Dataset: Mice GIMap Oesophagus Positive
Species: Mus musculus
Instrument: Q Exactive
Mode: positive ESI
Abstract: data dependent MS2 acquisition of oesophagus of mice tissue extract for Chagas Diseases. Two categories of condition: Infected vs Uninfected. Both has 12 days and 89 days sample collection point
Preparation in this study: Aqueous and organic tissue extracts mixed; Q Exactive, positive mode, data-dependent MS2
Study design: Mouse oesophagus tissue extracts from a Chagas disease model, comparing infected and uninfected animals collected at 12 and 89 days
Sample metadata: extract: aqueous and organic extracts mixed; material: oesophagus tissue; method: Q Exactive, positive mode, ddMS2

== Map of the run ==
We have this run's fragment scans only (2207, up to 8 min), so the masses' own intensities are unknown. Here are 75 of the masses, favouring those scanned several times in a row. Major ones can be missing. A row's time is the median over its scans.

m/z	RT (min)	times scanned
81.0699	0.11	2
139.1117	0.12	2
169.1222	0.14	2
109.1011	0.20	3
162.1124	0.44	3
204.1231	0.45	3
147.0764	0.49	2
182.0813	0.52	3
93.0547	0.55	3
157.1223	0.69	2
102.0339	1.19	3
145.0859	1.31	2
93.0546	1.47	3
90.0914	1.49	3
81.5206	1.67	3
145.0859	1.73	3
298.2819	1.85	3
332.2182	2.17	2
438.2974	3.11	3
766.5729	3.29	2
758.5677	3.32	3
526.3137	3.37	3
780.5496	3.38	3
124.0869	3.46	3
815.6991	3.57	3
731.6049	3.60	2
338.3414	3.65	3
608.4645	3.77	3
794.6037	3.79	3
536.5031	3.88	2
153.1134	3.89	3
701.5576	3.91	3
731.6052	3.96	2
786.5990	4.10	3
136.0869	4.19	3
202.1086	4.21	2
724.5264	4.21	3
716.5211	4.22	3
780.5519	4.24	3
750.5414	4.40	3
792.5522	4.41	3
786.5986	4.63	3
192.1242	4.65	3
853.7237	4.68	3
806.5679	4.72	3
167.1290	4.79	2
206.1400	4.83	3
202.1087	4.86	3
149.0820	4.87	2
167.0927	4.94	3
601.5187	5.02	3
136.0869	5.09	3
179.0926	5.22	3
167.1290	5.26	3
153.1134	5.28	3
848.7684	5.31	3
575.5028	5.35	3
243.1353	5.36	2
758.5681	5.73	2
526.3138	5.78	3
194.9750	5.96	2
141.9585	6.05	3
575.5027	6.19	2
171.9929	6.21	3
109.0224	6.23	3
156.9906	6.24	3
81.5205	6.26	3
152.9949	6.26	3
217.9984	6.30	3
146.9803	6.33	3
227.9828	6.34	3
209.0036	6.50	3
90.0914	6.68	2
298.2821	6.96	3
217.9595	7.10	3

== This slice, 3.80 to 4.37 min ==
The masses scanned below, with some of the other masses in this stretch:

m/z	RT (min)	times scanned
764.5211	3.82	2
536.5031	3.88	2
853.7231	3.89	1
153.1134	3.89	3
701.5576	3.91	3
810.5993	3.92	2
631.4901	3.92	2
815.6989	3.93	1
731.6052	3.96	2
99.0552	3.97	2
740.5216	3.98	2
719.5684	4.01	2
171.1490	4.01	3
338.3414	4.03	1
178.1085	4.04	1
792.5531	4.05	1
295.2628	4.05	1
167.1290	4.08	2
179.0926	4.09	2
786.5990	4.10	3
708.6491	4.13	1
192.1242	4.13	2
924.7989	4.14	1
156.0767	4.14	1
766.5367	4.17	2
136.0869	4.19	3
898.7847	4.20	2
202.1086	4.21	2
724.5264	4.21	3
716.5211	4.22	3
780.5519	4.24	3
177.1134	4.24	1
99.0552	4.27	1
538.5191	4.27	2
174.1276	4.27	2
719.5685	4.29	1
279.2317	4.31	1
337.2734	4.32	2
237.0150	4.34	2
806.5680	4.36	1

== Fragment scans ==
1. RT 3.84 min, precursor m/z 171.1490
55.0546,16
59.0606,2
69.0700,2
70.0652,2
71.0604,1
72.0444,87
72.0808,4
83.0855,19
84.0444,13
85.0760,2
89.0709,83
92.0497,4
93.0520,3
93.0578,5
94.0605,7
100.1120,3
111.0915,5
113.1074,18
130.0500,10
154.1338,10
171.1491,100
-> Likely formula C9H18N2O ([M+H]+, ion C9H19N2O+).
Structure candidates for C9H18N2O [M+H]+, most likely first: 3-Cyclohexyl-1,1-dimethylurea, CN(C)C(=O)NC1CCCCC1, p=27% | something else, p=73%
Peak formulas, by exact mass: 171.1491 = precursor | 113.1074 = C6H13N2+ loss of C3H6O | 111.0915 = C6H11N2+ loss of C3H8O | 92.0497 = C6H6N+ | 89.0709 = C3H9N2O+ loss of C6H10 | 84.0444 = C4H6NO+ loss of C5H13N | 83.0855 = C6H11+ loss of C3H8N2O | 72.0808 = C4H10N+ loss of C5H9NO | 72.0444 = C3H6NO+ loss of C6H13N | 55.0546 = C4H7+

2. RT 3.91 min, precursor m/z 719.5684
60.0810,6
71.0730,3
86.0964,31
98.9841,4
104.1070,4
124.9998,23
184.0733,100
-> Likely formula C39H79N2O7P ([M+H]+, ion C39H80N2O7P+).
Peak formulas, by exact mass: 184.0733 = C5H15NO4P+ | 124.9998 = C2H6O4P+ | 86.0964 = C5H12N+ | 60.0810 = C3H10N+

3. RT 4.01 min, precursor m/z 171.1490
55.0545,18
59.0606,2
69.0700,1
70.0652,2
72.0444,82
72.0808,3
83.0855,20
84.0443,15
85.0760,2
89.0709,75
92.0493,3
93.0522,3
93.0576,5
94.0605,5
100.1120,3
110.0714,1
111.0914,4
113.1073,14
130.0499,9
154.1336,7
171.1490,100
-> Likely formula C9H18N2O ([M+H]+, ion C9H19N2O+).
Structure candidates for C9H18N2O [M+H]+, most likely first: 3-Cyclohexyl-1,1-dimethylurea, CN(C)C(=O)NC1CCCCC1, p=27% | something else, p=73%
Peak formulas, by exact mass: 171.1490 = precursor | 113.1073 = C6H13N2+ loss of C3H6O | 111.0914 = C6H11N2+ loss of C3H8O | 100.1120 = C6H14N+ loss of C3H5NO | 89.0709 = C3H9N2O+ loss of C6H10 | 84.0443 = C4H6NO+ loss of C5H13N | 83.0855 = C6H11+ loss of C3H8N2O | 72.0808 = C4H10N+ loss of C5H9NO | 72.0444 = C3H6NO+ loss of C6H13N | 55.0545 = C4H7+

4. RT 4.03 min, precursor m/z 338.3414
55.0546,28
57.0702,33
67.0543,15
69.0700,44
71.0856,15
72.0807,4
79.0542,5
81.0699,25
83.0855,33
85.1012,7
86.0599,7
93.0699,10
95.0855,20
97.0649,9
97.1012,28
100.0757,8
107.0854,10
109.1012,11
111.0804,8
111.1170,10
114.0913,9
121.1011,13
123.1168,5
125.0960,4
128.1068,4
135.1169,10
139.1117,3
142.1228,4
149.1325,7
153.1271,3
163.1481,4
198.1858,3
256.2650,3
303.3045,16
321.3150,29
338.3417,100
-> Likely formula C22H43NO ([M+H]+, ion C22H44NO+).
Peak formulas, by exact mass: 338.3417 = precursor | 321.3150 = C22H41O+ loss of NH3 | 303.3045 = C22H39+ loss of H2O + NH3 | 198.1858 = C12H24NO+ | 163.1481 = C12H19+ | 153.1271 = C10H17O+ | 149.1325 = C11H17+ | 142.1228 = C8H16NO+ | 139.1117 = C9H15O+ | 135.1169 = C10H15+ | 128.1068 = C7H14NO+ | 125.0960 = C8H13O+ | 123.1168 = C9H15+ | 121.1011 = C9H13+ | 114.0913 = C6H12NO+ | 111.1170 = C8H15+ | 111.0804 = C7H11O+ | 109.1012 = C8H13+ | 107.0854 = C8H11+ | 100.0757 = C5H10NO+ | 97.1012 = C7H13+ | 97.0649 = C6H9O+ | 95.0855 = C7H11+ | 93.0699 = C7H9+ | 86.0599 = C4H8NO+ | 85.1012 = C6H13+ | 83.0855 = C6H11+ | 81.0699 = C6H9+ | 79.0542 = C6H7+ | 72.0807 = C4H10N+ | 71.0856 = C5H11+ | 69.0700 = C5H9+ | 67.0543 = C5H7+ | 57.0702 = C4H9+ | 55.0546 = C4H7+

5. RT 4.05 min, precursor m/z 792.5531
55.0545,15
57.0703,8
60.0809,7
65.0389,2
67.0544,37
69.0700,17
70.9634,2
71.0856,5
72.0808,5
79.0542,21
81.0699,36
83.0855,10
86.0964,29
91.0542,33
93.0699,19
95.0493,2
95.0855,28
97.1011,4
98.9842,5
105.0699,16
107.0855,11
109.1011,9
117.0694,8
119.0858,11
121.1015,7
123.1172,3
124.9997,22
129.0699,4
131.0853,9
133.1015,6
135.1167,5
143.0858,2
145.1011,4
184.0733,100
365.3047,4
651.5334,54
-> Ion formula probably C45H79NO8P+. Likely class: Glycerophospholipids.
Peak formulas, by exact mass: 184.0733 = C5H15NO4P+ | 145.1011 = C11H13+ | 135.1167 = C10H15+ | 133.1015 = C10H13+ | 131.0853 = C10H11+ | 129.0699 = C10H9+ | 124.9997 = C2H6O4P+ | 121.1015 = C9H13+ | 119.0858 = C9H11+ | 117.0694 = C9H9+ | 109.1011 = C8H13+ | 107.0855 = C8H11+ | 105.0699 = C8H9+ | 98.9842 = H4O4P+ | 95.0855 = C7H11+ | 93.0699 = C7H9+ | 91.0542 = C7H7+ | 86.0964 = C5H12N+ | 83.0855 = C6H11+ | 81.0699 = C6H9+ | 79.0542 = C6H7+ | 72.0808 = C4H10N+ | 71.0856 = C5H11+ | 69.0700 = C5H9+ | 67.0544 = C5H7+ | 60.0809 = C3H10N+ | 57.0703 = C4H9+ | 55.0545 = C4H7+

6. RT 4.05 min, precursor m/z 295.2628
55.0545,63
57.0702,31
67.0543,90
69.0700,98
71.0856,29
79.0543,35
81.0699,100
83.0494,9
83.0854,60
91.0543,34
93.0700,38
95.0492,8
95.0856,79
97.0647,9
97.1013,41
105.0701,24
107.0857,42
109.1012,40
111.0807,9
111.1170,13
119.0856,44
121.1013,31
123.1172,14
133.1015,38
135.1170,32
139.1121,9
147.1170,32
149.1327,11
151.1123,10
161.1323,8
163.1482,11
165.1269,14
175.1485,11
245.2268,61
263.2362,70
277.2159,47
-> Tentatively the lipid FA 18:1;O methyl ester (C19H36O3, [M+H-H2O]+).
Peak formulas, by exact mass: 263.2362 = C18H31O+ loss of CH4O | 245.2268 = C18H29+ | 165.1269 = C11H17O+ | 163.1482 = C12H19+ | 161.1323 = C12H17+ | 151.1123 = C10H15O+ | 149.1327 = C11H17+ | 147.1170 = C11H15+ | 139.1121 = C9H15O+ | 135.1170 = C10H15+ | 133.1015 = C10H13+ | 123.1172 = C9H15+ | 121.1013 = C9H13+ | 119.0856 = C9H11+ | 111.1170 = C8H15+ | 111.0807 = C7H11O+ | 109.1012 = C8H13+ | 107.0857 = C8H11+ | 105.0701 = C8H9+ | 97.1013 = C7H13+ | 97.0647 = C6H9O+ | 95.0856 = C7H11+ | 95.0492 = C6H7O+ | 93.0700 = C7H9+ | 91.0543 = C7H7+ | 83.0854 = C6H11+ | 83.0494 = C5H7O+ | 81.0699 = C6H9+ | 79.0543 = C6H7+ | 71.0856 = C5H11+ | 69.0700 = C5H9+ | 67.0543 = C5H7+ | 57.0702 = C4H9+ | 55.0545 = C4H7+

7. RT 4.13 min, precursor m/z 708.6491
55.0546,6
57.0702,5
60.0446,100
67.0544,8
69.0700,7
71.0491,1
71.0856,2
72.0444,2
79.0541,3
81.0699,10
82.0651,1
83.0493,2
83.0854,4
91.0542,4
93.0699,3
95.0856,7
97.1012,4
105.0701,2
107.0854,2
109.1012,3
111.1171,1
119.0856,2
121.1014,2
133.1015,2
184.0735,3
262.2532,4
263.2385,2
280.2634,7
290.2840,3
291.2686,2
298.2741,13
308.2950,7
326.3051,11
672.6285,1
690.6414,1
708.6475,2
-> Ion formula probably C44H86NO5+.
Peak formulas, by exact mass: 708.6475 = precursor | 326.3051 = C20H40NO2+ | 308.2950 = C20H38NO+ | 298.2741 = C18H36NO2+ | 280.2634 = C18H34NO+ | 95.0856 = C7H11+ | 83.0854 = C6H11+ | 81.0699 = C6H9+ | 69.0700 = C5H9+ | 67.0544 = C5H7+ | 60.0446 = C2H6NO+ | 57.0702 = C4H9+ | 55.0546 = C4H7+

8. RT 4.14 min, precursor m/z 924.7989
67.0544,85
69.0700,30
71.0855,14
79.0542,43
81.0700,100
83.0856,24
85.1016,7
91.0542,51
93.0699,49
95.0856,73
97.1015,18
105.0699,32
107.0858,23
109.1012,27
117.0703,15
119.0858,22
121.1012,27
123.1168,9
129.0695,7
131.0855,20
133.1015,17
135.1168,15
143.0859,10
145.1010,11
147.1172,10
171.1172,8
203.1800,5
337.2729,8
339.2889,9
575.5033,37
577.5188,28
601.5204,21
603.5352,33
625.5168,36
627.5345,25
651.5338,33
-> [M+NH4]+ of TG 56:6, C59H102O6 (rule-based lipid annotation).
Peak formulas, by exact mass: 651.5338 = C43H71O4+ | 627.5345 = C41H71O4+ | 625.5168 = C41H69O4+ | 603.5352 = C39H71O4+ | 601.5204 = C39H69O4+ | 577.5188 = C37H69O4+ | 575.5033 = C37H67O4+ | 339.2889 = C21H39O3+ | 337.2729 = C21H37O3+ | 203.1800 = C15H23+ | 171.1172 = C13H15+ | 147.1172 = C11H15+ | 145.1010 = C11H13+ | 143.0859 = C11H11+ | 135.1168 = C10H15+ | 133.1015 = C10H13+ | 131.0855 = C10H11+ | 129.0695 = C10H9+ | 123.1168 = C9H15+ | 121.1012 = C9H13+ | 119.0858 = C9H11+ | 117.0703 = C9H9+ | 109.1012 = C8H13+ | 107.0858 = C8H11+ | 105.0699 = C8H9+ | 97.1015 = C7H13+ | 95.0856 = C7H11+ | 93.0699 = C7H9+ | 91.0542 = C7H7+ | 85.1016 = C6H13+ | 83.0856 = C6H11+ | 81.0700 = C6H9+ | 79.0542 = C6H7+ | 71.0855 = C5H11+ | 69.0700 = C5H9+ | 67.0544 = C5H7+

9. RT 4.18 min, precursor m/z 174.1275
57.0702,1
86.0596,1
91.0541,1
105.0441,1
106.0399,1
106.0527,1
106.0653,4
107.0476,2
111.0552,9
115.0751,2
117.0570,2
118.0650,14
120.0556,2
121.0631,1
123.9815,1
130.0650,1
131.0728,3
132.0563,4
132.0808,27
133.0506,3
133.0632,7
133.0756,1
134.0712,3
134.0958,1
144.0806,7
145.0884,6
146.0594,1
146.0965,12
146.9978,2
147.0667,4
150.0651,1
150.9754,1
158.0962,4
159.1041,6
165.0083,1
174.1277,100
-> [M+H]+ of C12H15N, probably 2,2,4-Trimethyl-1,2-dihydroquinoline, CC1=CC(C)(C)Nc2ccccc21. Likely class: Quinolines and derivatives.
Structure candidates for C12H15N [M+H]+, most likely first: 2,2,4-Trimethyl-1,2-dihydroquinoline, CC1=CC(C)(C)Nc2ccccc21, p=81% | something else, p=19%
Peak formulas, by exact mass: 174.1277 = precursor | 159.1041 = C11H13N+• | 158.0962 = C11H12N+ loss of CH4 | 146.0965 = C10H12N+ loss of C2H4 | 145.0884 = C10H11N+• | 144.0806 = C10H10N+ loss of C2H6 | 132.0808 = C9H10N+ loss of C3H6 | 131.0728 = C9H9N+• | 130.0650 = C9H8N+ loss of C3H8 | 118.0650 = C8H8N+ loss of C4H8 | 106.0653 = C7H8N+ loss of C5H8 | 91.0541 = C7H7+ loss of C5H9N | 57.0702 = C4H9+

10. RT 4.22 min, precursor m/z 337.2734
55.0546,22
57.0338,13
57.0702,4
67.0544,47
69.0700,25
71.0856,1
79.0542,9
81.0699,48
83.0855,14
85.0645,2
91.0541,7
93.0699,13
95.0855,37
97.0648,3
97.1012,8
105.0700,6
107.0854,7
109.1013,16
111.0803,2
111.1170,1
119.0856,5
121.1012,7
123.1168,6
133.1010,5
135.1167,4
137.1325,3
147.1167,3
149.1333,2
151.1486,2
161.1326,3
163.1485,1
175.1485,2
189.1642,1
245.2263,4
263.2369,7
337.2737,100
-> Probably MG 18:2, C21H38O4, as [M+H-H2O]+.
Peak formulas, by exact mass: 337.2737 = precursor | 263.2369 = C18H31O+ loss of C3H6O2 | 245.2263 = C18H29+ loss of C3H8O3 | 175.1485 = C13H19+ | 161.1326 = C12H17+ | 151.1486 = C11H19+ | 149.1333 = C11H17+ | 147.1167 = C11H15+ | 137.1325 = C10H17+ | 135.1167 = C10H15+ | 133.1010 = C10H13+ | 123.1168 = C9H15+ | 121.1012 = C9H13+ | 119.0856 = C9H11+ | 111.0803 = C7H11O+ | 109.1013 = C8H13+ | 107.0854 = C8H11+ | 105.0700 = C8H9+ | 97.1012 = C7H13+ | 97.0648 = C6H9O+ | 95.0855 = C7H11+ | 93.0699 = C7H9+ | 91.0541 = C7H7+ | 85.0645 = C5H9O+ | 83.0855 = C6H11+ | 81.0699 = C6H9+ | 79.0542 = C6H7+ | 69.0700 = C5H9+ | 67.0544 = C5H7+ | 57.0702 = C4H9+ | 57.0338 = C3H5O+ | 55.0546 = C4H7+

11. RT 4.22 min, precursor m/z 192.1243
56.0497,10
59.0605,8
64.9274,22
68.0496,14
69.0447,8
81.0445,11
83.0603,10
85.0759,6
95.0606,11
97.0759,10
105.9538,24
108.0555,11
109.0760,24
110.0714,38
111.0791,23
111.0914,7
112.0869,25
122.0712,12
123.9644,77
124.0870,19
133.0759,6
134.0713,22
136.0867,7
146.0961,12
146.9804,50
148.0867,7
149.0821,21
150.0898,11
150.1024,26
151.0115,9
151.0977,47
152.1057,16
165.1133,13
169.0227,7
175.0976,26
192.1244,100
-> Ion formula probably C9H14N5+.
Peak formulas, by exact mass: 192.1244 = precursor | 175.0976 = C9H11N4+ loss of NH3 | 165.1133 = C8H13N4+ loss of HCN | 152.1057 = C7H12N4+• | 151.0977 = C7H11N4+ loss of C2H3N | 150.1024 = C8H12N3+ loss of CH2N2 | 150.0898 = C7H10N4+• | 149.0821 = C7H9N4+ loss of C2H5N | 148.0867 = C8H10N3+ loss of CH4N2 | 136.0867 = C7H10N3+ loss of C2H4N2 | 134.0713 = C7H8N3+ loss of C2H6N2 | 133.0759 = C8H9N2+ loss of CH5N3 | 124.0870 = C6H10N3+ loss of C3H4N2 | 122.0712 = C6H8N3+ loss of C3H6N2 | 112.0869 = C5H10N3+ loss of C4H4N2 | 111.0914 = C6H11N2+ loss of C3H3N3 | 110.0714 = C5H8N3+ loss of C4H6N2 | 109.0760 = C6H9N2+ loss of C3H5N3 | 108.0555 = C5H6N3+ loss of C4H8N2 | 97.0759 = C5H9N2+ loss of C4H5N3 | 95.0606 = C5H7N2+ loss of C4H7N3 | 85.0759 = C4H9N2+ | 83.0603 = C4H7N2+ | 81.0445 = C4H5N2+ | 69.0447 = C3H5N2+ | 68.0496 = C4H6N+ | 59.0605 = C2H7N2+ | 56.0497 = C3H6N+

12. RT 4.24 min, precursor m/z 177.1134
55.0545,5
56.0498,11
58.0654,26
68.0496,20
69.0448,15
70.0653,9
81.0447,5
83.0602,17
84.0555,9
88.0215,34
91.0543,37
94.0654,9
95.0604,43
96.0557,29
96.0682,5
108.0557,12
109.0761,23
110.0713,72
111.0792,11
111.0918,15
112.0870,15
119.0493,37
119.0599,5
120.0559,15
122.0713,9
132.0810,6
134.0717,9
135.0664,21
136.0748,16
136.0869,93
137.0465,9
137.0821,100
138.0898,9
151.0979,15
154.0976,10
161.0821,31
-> Ion formula probably C9H13N4+.
Peak formulas, by exact mass: 161.0821 = C8H9N4+ loss of CH4 | 151.0979 = C7H11N4+ loss of C2H2 | 137.0821 = C6H9N4+ loss of C3H4 | 136.0869 = C7H10N3+ loss of C2H3N | 136.0748 = C6H8N4+• | 135.0664 = C6H7N4+ loss of C3H6 | 134.0717 = C7H8N3+ loss of C2H5N | 122.0713 = C6H8N3+ loss of C3H5N | 120.0559 = C6H6N3+ loss of C3H7N | 119.0599 = C7H7N2+ loss of C2H6N2 | 112.0870 = C5H10N3+ loss of C4H3N | 111.0918 = C6H11N2+ loss of C3H2N2 | 110.0713 = C5H8N3+ loss of C4H5N | 109.0761 = C6H9N2+ loss of C3H4N2 | 108.0557 = C5H6N3+ loss of C4H7N | 96.0557 = C4H6N3+ loss of C5H7N | 95.0604 = C5H7N2+ loss of C4H6N2 | 94.0654 = C6H8N+ loss of C3H5N3 | 91.0543 = C7H7+ loss of C2H6N4 | 84.0555 = C3H6N3+ loss of C6H7N | 83.0602 = C4H7N2+ loss of C5H6N2 | 81.0447 = C4H5N2+ loss of C5H8N2 | 70.0653 = C4H8N+ | 69.0448 = C3H5N2+ | 68.0496 = C4H6N+ | 58.0654 = C3H8N+ | 56.0498 = C3H6N+ | 55.0545 = C4H7+

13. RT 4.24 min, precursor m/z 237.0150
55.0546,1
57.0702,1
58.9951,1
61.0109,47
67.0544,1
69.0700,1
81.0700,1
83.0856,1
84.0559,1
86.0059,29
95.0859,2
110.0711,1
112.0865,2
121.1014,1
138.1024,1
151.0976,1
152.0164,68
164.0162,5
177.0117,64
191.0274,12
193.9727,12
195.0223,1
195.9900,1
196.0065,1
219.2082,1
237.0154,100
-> Tentatively 2-(4,5-dihydro-1,3-thiazol-2-yl)-1,3-benzothiazol-6-ol, Oc1ccc2nc(C3=NCCS3)sc2c1 (C10H8N2OS2, [M+H]+). Likely class: Benzothiazoles.
Structure candidates for C10H8N2OS2 [M+H]+, most likely first: 2-(4,5-dihydro-1,3-thiazol-2-yl)-1,3-benzothiazol-6-ol, Oc1ccc2nc(C3=NCCS3)sc2c1, p=52% | 2-(4,5-dihydro-1,3-thiazol-2-yl)-1,2-benzothiazol-3-one, O=c1c2ccccc2sn1C1=NCCS1, p=4% | 2-(4,5-dihydro-1,3-thiazol-2-yl)-1,3-benzothiazol-4-ol, Oc1cccc2sc(C3=NCCS3)nc12, p=4% | something else, p=40%
Peak formulas, by exact mass: 237.0154 = precursor | 191.0274 = C9H7N2OS+ loss of CH2S | 177.0117 = C8H5N2OS+ loss of C2H4S | 164.0162 = C8H6NOS+ loss of C2H3NS | 152.0164 = C7H6NOS+ loss of C3H3NS | 86.0059 = C3H4NS+ | 61.0109 = C2H5S+

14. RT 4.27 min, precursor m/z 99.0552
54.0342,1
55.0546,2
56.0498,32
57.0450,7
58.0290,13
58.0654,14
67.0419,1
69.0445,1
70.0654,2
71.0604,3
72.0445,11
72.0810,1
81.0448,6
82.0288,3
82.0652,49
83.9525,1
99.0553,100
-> Likely formula C4H6N2O ([M+H]+, ion C4H7N2O+).
Peak formulas, by exact mass: 99.0553 = precursor | 82.0288 = C4H4NO+ loss of NH3 | 81.0448 = C4H5N2+ loss of H2O | 72.0445 = C3H6NO+ loss of HCN | 71.0604 = C3H7N2+ loss of CO | 58.0290 = C2H4NO+ loss of C2H3N | 57.0450 = C2H5N2+ loss of C2H2O | 56.0498 = C3H6N+ loss of HNCO

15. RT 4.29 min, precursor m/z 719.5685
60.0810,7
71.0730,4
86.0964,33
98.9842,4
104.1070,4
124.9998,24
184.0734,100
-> Likely formula C39H79N2O7P ([M+H]+, ion C39H80N2O7P+).
Peak formulas, by exact mass: 184.0734 = C5H15NO4P+ | 124.9998 = C2H6O4P+ | 86.0964 = C5H12N+ | 60.0810 = C3H10N+

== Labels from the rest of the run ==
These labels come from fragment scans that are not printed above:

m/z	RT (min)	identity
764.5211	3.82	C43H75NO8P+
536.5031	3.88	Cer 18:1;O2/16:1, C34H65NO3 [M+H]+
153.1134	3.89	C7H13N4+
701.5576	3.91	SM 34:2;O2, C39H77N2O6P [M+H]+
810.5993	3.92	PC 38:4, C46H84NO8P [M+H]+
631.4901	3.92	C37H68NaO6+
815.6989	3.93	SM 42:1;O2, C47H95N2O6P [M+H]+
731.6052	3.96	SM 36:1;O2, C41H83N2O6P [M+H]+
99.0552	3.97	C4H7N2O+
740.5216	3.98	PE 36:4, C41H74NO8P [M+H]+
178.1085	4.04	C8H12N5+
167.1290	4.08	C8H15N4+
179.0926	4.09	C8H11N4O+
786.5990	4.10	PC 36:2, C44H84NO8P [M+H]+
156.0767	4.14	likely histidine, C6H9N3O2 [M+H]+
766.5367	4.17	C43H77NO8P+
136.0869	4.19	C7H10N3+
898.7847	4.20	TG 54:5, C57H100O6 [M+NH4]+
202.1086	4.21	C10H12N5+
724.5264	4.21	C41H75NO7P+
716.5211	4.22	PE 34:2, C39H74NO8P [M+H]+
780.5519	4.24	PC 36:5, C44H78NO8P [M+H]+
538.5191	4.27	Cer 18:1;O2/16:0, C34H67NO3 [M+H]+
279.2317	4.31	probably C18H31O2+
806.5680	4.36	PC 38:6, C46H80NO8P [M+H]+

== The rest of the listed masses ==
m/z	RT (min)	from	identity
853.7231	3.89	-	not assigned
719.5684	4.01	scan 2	probably C39H79N2O7P [M+H]+
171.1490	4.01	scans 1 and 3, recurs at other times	probably C9H18N2O [M+H]+ (perhaps background, or a peak's tail)
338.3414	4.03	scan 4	probably C22H43NO [M+H]+
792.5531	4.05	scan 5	tentatively C45H79NO8P+
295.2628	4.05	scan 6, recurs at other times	tentatively FA 18:1;O methyl ester, C19H36O3 [M+H-H2O]+ (perhaps background, or a peak's tail)
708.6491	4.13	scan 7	tentatively C44H86NO5+
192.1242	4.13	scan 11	tentatively C9H14N5+
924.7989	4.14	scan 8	TG 56:6, C59H102O6 [M+NH4]+
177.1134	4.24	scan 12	tentatively C9H13N4+
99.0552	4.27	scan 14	probably C4H6N2O [M+H]+
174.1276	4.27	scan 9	likely 2,2,4-Trimethyl-1,2-dihydroquinoline, C12H15N [M+H]+, usually a lab contaminant
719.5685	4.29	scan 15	probably C39H79N2O7P [M+H]+
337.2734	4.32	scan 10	likely MG 18:2, C21H38O4 [M+H-H2O]+
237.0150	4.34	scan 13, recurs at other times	tentatively 2-(4,5-dihydro-1,3-thiazol-2-yl)-1,3-benzothiazol-6-ol, C10H8N2OS2 [M+H]+ (perhaps background, or a peak's tail)